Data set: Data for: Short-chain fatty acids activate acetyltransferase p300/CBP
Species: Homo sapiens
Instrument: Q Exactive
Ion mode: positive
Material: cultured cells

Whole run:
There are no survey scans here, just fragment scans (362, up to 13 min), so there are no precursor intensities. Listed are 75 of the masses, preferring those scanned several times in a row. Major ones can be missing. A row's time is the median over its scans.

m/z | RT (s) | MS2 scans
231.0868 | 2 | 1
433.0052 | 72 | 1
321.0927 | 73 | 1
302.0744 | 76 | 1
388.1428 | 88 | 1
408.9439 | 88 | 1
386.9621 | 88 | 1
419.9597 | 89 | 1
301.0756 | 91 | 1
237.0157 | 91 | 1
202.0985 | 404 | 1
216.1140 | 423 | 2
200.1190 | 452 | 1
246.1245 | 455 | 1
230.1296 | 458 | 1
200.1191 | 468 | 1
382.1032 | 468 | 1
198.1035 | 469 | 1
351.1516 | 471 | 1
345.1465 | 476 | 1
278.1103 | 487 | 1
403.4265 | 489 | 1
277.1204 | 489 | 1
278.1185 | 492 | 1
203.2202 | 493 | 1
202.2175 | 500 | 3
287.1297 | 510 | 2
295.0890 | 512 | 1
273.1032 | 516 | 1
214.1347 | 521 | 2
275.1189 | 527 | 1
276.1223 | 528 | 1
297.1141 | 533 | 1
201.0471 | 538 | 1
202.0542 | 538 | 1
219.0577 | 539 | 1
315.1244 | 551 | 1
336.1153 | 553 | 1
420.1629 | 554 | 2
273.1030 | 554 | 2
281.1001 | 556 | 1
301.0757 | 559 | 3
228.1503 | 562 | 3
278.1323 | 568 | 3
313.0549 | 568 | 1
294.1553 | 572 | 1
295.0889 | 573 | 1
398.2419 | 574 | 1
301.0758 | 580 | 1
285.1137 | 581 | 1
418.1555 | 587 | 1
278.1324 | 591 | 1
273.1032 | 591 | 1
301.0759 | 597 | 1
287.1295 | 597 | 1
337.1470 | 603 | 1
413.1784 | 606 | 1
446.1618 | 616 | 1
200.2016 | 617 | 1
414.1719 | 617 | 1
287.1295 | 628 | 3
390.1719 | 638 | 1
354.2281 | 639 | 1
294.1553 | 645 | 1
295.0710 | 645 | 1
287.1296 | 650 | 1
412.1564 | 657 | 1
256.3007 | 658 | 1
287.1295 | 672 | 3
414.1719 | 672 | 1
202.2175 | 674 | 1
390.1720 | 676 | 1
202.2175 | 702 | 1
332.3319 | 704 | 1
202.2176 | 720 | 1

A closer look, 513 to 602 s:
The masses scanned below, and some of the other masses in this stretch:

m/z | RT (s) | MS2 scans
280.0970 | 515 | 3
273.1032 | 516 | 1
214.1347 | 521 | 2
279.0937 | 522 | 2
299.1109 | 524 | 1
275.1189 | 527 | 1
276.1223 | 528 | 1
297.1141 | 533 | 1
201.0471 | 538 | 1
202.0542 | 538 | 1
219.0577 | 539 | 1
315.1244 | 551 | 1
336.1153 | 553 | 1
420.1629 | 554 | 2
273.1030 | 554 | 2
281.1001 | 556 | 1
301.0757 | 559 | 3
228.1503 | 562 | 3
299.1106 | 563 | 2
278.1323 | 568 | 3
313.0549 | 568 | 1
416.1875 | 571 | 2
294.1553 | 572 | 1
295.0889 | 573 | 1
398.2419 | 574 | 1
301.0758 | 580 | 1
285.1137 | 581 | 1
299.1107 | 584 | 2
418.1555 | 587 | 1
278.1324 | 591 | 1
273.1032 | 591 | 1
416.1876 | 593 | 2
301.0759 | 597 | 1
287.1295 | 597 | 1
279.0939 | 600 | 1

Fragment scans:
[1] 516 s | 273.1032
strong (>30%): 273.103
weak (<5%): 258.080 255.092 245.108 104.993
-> Ion C18H13N2O+, likely [M+H]+ of C18H12N2O; structure open. Confidence 0.88.
Chance of each structure for C18H12N2O [M+H]+: 24% 5,7-dihydroindolo[2,3-b]carbazol-6-ol, Oc1c2[nH]c3ccccc3c2cc2c1[nH]c1ccccc12; 22% 11,12-dihydroindolo[2,3-a]carbazol-5-ol, Oc1cc2c3ccccc3[nH]c2c2[nH]c3ccccc3c12; 14% O=C1C2=C3Nc4ccccc4C3C=CN2c2ccccc21; 5% 3-(quinolin-8-ylmethylidene)-1H-indol-2-one, O=C1Nc2ccccc2C1=Cc1cccc2cccnc12; 35% not listed
Peaks: 273.103: C18H13N2O+ (precursor); 258.080: C17H10N2O+•; 255.092: C18H11N2+; 245.108: C17H13N2+

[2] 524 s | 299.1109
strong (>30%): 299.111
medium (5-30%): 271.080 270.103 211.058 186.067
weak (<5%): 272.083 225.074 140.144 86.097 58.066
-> Precursor loses C2H4 to 271.080. Fragments with one fitting formula: 86.097 C5H12N+.

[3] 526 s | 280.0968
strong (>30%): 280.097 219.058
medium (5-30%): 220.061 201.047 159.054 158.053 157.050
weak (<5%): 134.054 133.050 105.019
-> Ion formula probably C18H16OP+. The selected precursor is its M+1 isotope peak.

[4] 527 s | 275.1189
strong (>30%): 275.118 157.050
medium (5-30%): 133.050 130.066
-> Fragments with one fitting formula: 130.066 C9H8N+.

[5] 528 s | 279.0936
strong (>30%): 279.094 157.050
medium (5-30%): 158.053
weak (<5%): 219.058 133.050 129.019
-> Ion formula probably C18H16OP+.

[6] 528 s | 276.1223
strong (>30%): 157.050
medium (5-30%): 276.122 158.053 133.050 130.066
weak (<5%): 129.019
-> Ion formula probably C13H19NNaO4+. Confidence 0.63.
Peaks: 276.122: C13H19NNaO4+ (precursor); 130.066: C9H8N+

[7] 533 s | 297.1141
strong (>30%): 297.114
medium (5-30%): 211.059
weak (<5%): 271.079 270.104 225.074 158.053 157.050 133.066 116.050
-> Precursor loses HCN to 270.104. Fragments with one fitting formula: 116.050 C8H6N+.

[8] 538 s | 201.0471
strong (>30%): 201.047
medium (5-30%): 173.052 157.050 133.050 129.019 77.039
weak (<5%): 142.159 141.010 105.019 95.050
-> Ion formula probably C12H10OP+. This scan alone may not settle the call.

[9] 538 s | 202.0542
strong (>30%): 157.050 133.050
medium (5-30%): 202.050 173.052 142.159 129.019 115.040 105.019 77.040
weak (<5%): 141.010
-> Fragments with one fitting formula: 115.040 C5H7O3+.

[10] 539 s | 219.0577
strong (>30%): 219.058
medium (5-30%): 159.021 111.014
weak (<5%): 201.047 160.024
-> Ion formula probably C12H12O2P+.

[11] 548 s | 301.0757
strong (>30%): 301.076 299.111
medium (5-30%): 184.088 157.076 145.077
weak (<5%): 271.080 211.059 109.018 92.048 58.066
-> Ion formula probably C18H15NaOP+. This ion alone may not settle the call.

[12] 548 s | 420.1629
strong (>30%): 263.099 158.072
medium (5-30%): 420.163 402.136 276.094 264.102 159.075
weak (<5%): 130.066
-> Candidate ion formulas, none certain: C20H27ClN5OS+ 0.18. Fragments with one fitting formula: 158.072 C9H8N3+.

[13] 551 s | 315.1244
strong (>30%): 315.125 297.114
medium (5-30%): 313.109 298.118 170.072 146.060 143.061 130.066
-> Ion C19H15N4O+, likely [M+H]+ of C19H14N4O; structure open. Confidence 0.83.
Chance of each structure for C19H14N4O [M+H]+: 16% O=C(NNc1ccc2ccccc2n1)c1ccc2ccccc2n1 (in silico); 84% not listed
Peaks: 315.125: C19H15N4O+ (precursor); 297.114: C19H13N4+; 170.072: C10H8N3+; 146.060: C9H8NO+; 143.061: C9H7N2+; 130.066: C9H8N+

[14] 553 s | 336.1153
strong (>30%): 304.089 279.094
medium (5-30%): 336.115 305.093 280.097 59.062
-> Candidate ion formulas, none certain: C19H15FN3O2+ 0.57. Top candidate: [M+H]+ of C19H14FN3O2. If C19H15FN3O2+: fragment formulas: 304.089 C18H11FN3O+, 279.094 C17H12FN2O+, 59.062 C2H7N2+. Precursor loses CH4O to 304.089.

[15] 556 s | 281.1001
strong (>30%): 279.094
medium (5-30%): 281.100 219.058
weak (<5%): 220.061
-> Ion formula probably C12H18NaO6+. This ion alone may not settle the call. Much of the strong signal is not assigned to this ion.

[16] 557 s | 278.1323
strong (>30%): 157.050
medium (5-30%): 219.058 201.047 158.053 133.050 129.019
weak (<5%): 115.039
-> Likely Triethyl citrate, CCOC(=O)CC(O)(CC(=O)OCC)C(=O)OCC (C12H20O7, [M+H]+). The selected precursor is its M+1 isotope peak. Confidence 0.85.

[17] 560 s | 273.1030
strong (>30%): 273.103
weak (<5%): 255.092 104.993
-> Ion formula probably C18H13N2O+.

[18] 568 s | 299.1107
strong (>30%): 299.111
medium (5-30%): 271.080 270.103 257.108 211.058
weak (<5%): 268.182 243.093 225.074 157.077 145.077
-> Ion formula C12H20NaO7+; adduct and structure open.

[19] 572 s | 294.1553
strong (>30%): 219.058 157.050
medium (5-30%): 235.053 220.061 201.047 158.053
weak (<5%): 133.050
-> Likely Triethyl citrate, CCOC(=O)CC(O)(CC(=O)OCC)C(=O)OCC (C12H20O7, [M+NH4]+). Confidence 0.86.
Chance of each structure for C12H20O7 [M+NH4]+: 86% Triethyl citrate, CCOC(=O)CC(O)(CC(=O)OCC)C(=O)OCC; 14% not listed

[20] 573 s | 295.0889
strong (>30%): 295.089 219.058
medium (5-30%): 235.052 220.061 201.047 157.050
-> Likely O=P(Oc1ccccc1)(c1ccccc1)c1ccccc1 (C18H15O2P, [M+H]+). Confidence 0.74. Class: Benzene and substituted derivatives.
Chance of each structure for C18H15O2P [M+H]+: 74% O=P(Oc1ccccc1)(c1ccccc1)c1ccccc1; 26% not listed
Peaks: 295.089: C18H16O2P+ (precursor); 219.058: C12H12O2P+

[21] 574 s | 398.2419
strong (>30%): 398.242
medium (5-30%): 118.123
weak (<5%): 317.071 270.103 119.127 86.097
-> Tentatively CC(C)(C)C(=O)Nc1cc(NC(=O)C(C)(C)C)cc(NC(=O)C(C)(C)C)c1 (C21H33N3O3, [M+Na]+). This ion alone may not settle the call. Confidence 0.69.
Peaks: 398.242: C21H33N3NaO3+ (precursor); 118.123: C6H16NO+; 86.097: C5H12N+

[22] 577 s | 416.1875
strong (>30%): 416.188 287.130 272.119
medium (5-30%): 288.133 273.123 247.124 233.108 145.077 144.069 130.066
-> Fragments with one fitting formula: 145.077 C9H9N2+, 130.066 C9H8N+. Often a marker: 130.066 (indole methylene); isomers are possible.

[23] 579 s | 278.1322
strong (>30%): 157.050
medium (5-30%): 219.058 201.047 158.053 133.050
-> Likely Triethyl citrate, CCOC(=O)CC(O)(CC(=O)OCC)C(=O)OCC (C12H20O7, [M+H]+). The selected precursor is its M+1 isotope peak. Confidence 0.85.

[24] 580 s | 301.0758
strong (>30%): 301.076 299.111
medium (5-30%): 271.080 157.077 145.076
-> Ion formula probably C18H15NaOP+. This ion alone may not settle the call.

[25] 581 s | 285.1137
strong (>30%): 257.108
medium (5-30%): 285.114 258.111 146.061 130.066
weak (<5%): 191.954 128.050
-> Ion formula probably C18H13N4+.

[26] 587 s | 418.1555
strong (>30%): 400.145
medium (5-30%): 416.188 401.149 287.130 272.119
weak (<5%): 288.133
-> Precursor loses H2O to 400.145.

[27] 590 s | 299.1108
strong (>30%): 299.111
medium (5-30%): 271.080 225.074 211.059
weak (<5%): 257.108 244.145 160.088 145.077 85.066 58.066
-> Likely Triethyl citrate, CCOC(=O)CC(O)(CC(=O)OCC)C(=O)OCC (C12H20O7, [M+Na]+). Confidence 0.77.
Chance of each structure for C12H20O7 [M+Na]+: 77% Triethyl citrate, CCOC(=O)CC(O)(CC(=O)OCC)C(=O)OCC; 23% not listed
Peaks: 299.111: C12H20NaO7+ (precursor); 271.080: C10H16NaO7+; 225.074: C9H14NaO5+; 211.059: C8H12NaO5+; 85.066: C5H9O+

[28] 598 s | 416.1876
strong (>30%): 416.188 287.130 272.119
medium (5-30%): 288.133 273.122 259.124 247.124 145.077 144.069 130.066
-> Fragments with one fitting formula: 145.077 C9H9N2+, 130.066 C9H8N+. Often a marker: 130.066 (indole methylene); isomers are possible.

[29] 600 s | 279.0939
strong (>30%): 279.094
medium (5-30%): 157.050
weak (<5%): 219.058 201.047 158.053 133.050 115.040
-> Ion formula probably C18H16OP+.

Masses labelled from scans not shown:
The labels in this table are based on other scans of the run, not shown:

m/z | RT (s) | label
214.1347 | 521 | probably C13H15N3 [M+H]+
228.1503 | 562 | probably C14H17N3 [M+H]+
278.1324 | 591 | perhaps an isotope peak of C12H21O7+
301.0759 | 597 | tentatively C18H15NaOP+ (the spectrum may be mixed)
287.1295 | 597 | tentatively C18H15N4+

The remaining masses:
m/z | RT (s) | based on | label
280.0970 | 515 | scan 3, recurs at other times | perhaps an isotope peak of C18H16OP+ (perhaps background, or a peak's tail)
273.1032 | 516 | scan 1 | probably C18H12N2O [M+H]+
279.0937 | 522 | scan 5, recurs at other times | tentatively C18H16OP+ (perhaps background, or a peak's tail)
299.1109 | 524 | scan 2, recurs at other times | unlabelled (perhaps background, or a peak's tail)
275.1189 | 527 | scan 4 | unlabelled
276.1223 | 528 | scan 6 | tentatively C13H19NNaO4+
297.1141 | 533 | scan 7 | unlabelled
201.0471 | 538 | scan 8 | tentatively C12H10OP+
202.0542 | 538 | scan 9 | unlabelled
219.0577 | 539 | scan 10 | tentatively C12H12O2P+
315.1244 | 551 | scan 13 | probably C19H14N4O [M+H]+
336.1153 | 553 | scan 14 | unlabelled
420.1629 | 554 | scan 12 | unlabelled
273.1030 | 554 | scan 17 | tentatively C18H13N2O+
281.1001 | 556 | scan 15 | tentatively C12H18NaO6+ (the spectrum may be mixed)
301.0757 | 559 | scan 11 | tentatively C18H15NaOP+
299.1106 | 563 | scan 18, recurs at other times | probably C12H20NaO7+ (perhaps background, or a peak's tail)
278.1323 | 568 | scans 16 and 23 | perhaps an isotope peak of C12H21O7+
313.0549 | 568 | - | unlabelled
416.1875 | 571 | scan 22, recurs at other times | unlabelled (perhaps background, or a peak's tail)
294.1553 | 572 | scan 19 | likely Triethyl citrate, C12H20O7 [M+NH4]+, usually a lab contaminant
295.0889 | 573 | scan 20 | likely O=P(Oc1ccccc1)(c1ccccc1)c1ccccc1, C18H15O2P [M+H]+, usually a lab contaminant
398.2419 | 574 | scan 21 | tentatively CC(C)(C)C(=O)Nc1cc(NC(=O)C(C)(C)C)cc(NC(=O)C(C)(C)C)c1, C21H33N3O3 [M+Na]+, usually a lab contaminant
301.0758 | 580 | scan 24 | tentatively C18H15NaOP+
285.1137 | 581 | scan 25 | tentatively C18H13N4+
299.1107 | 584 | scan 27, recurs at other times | likely Triethyl citrate, C12H20O7 [M+Na]+, usually a lab contaminant (perhaps background, or a peak's tail)
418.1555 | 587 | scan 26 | unlabelled
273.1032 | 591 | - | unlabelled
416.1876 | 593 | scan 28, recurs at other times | unlabelled (perhaps background, or a peak's tail)
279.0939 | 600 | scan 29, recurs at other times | tentatively C18H16OP+ (perhaps background, or a peak's tail)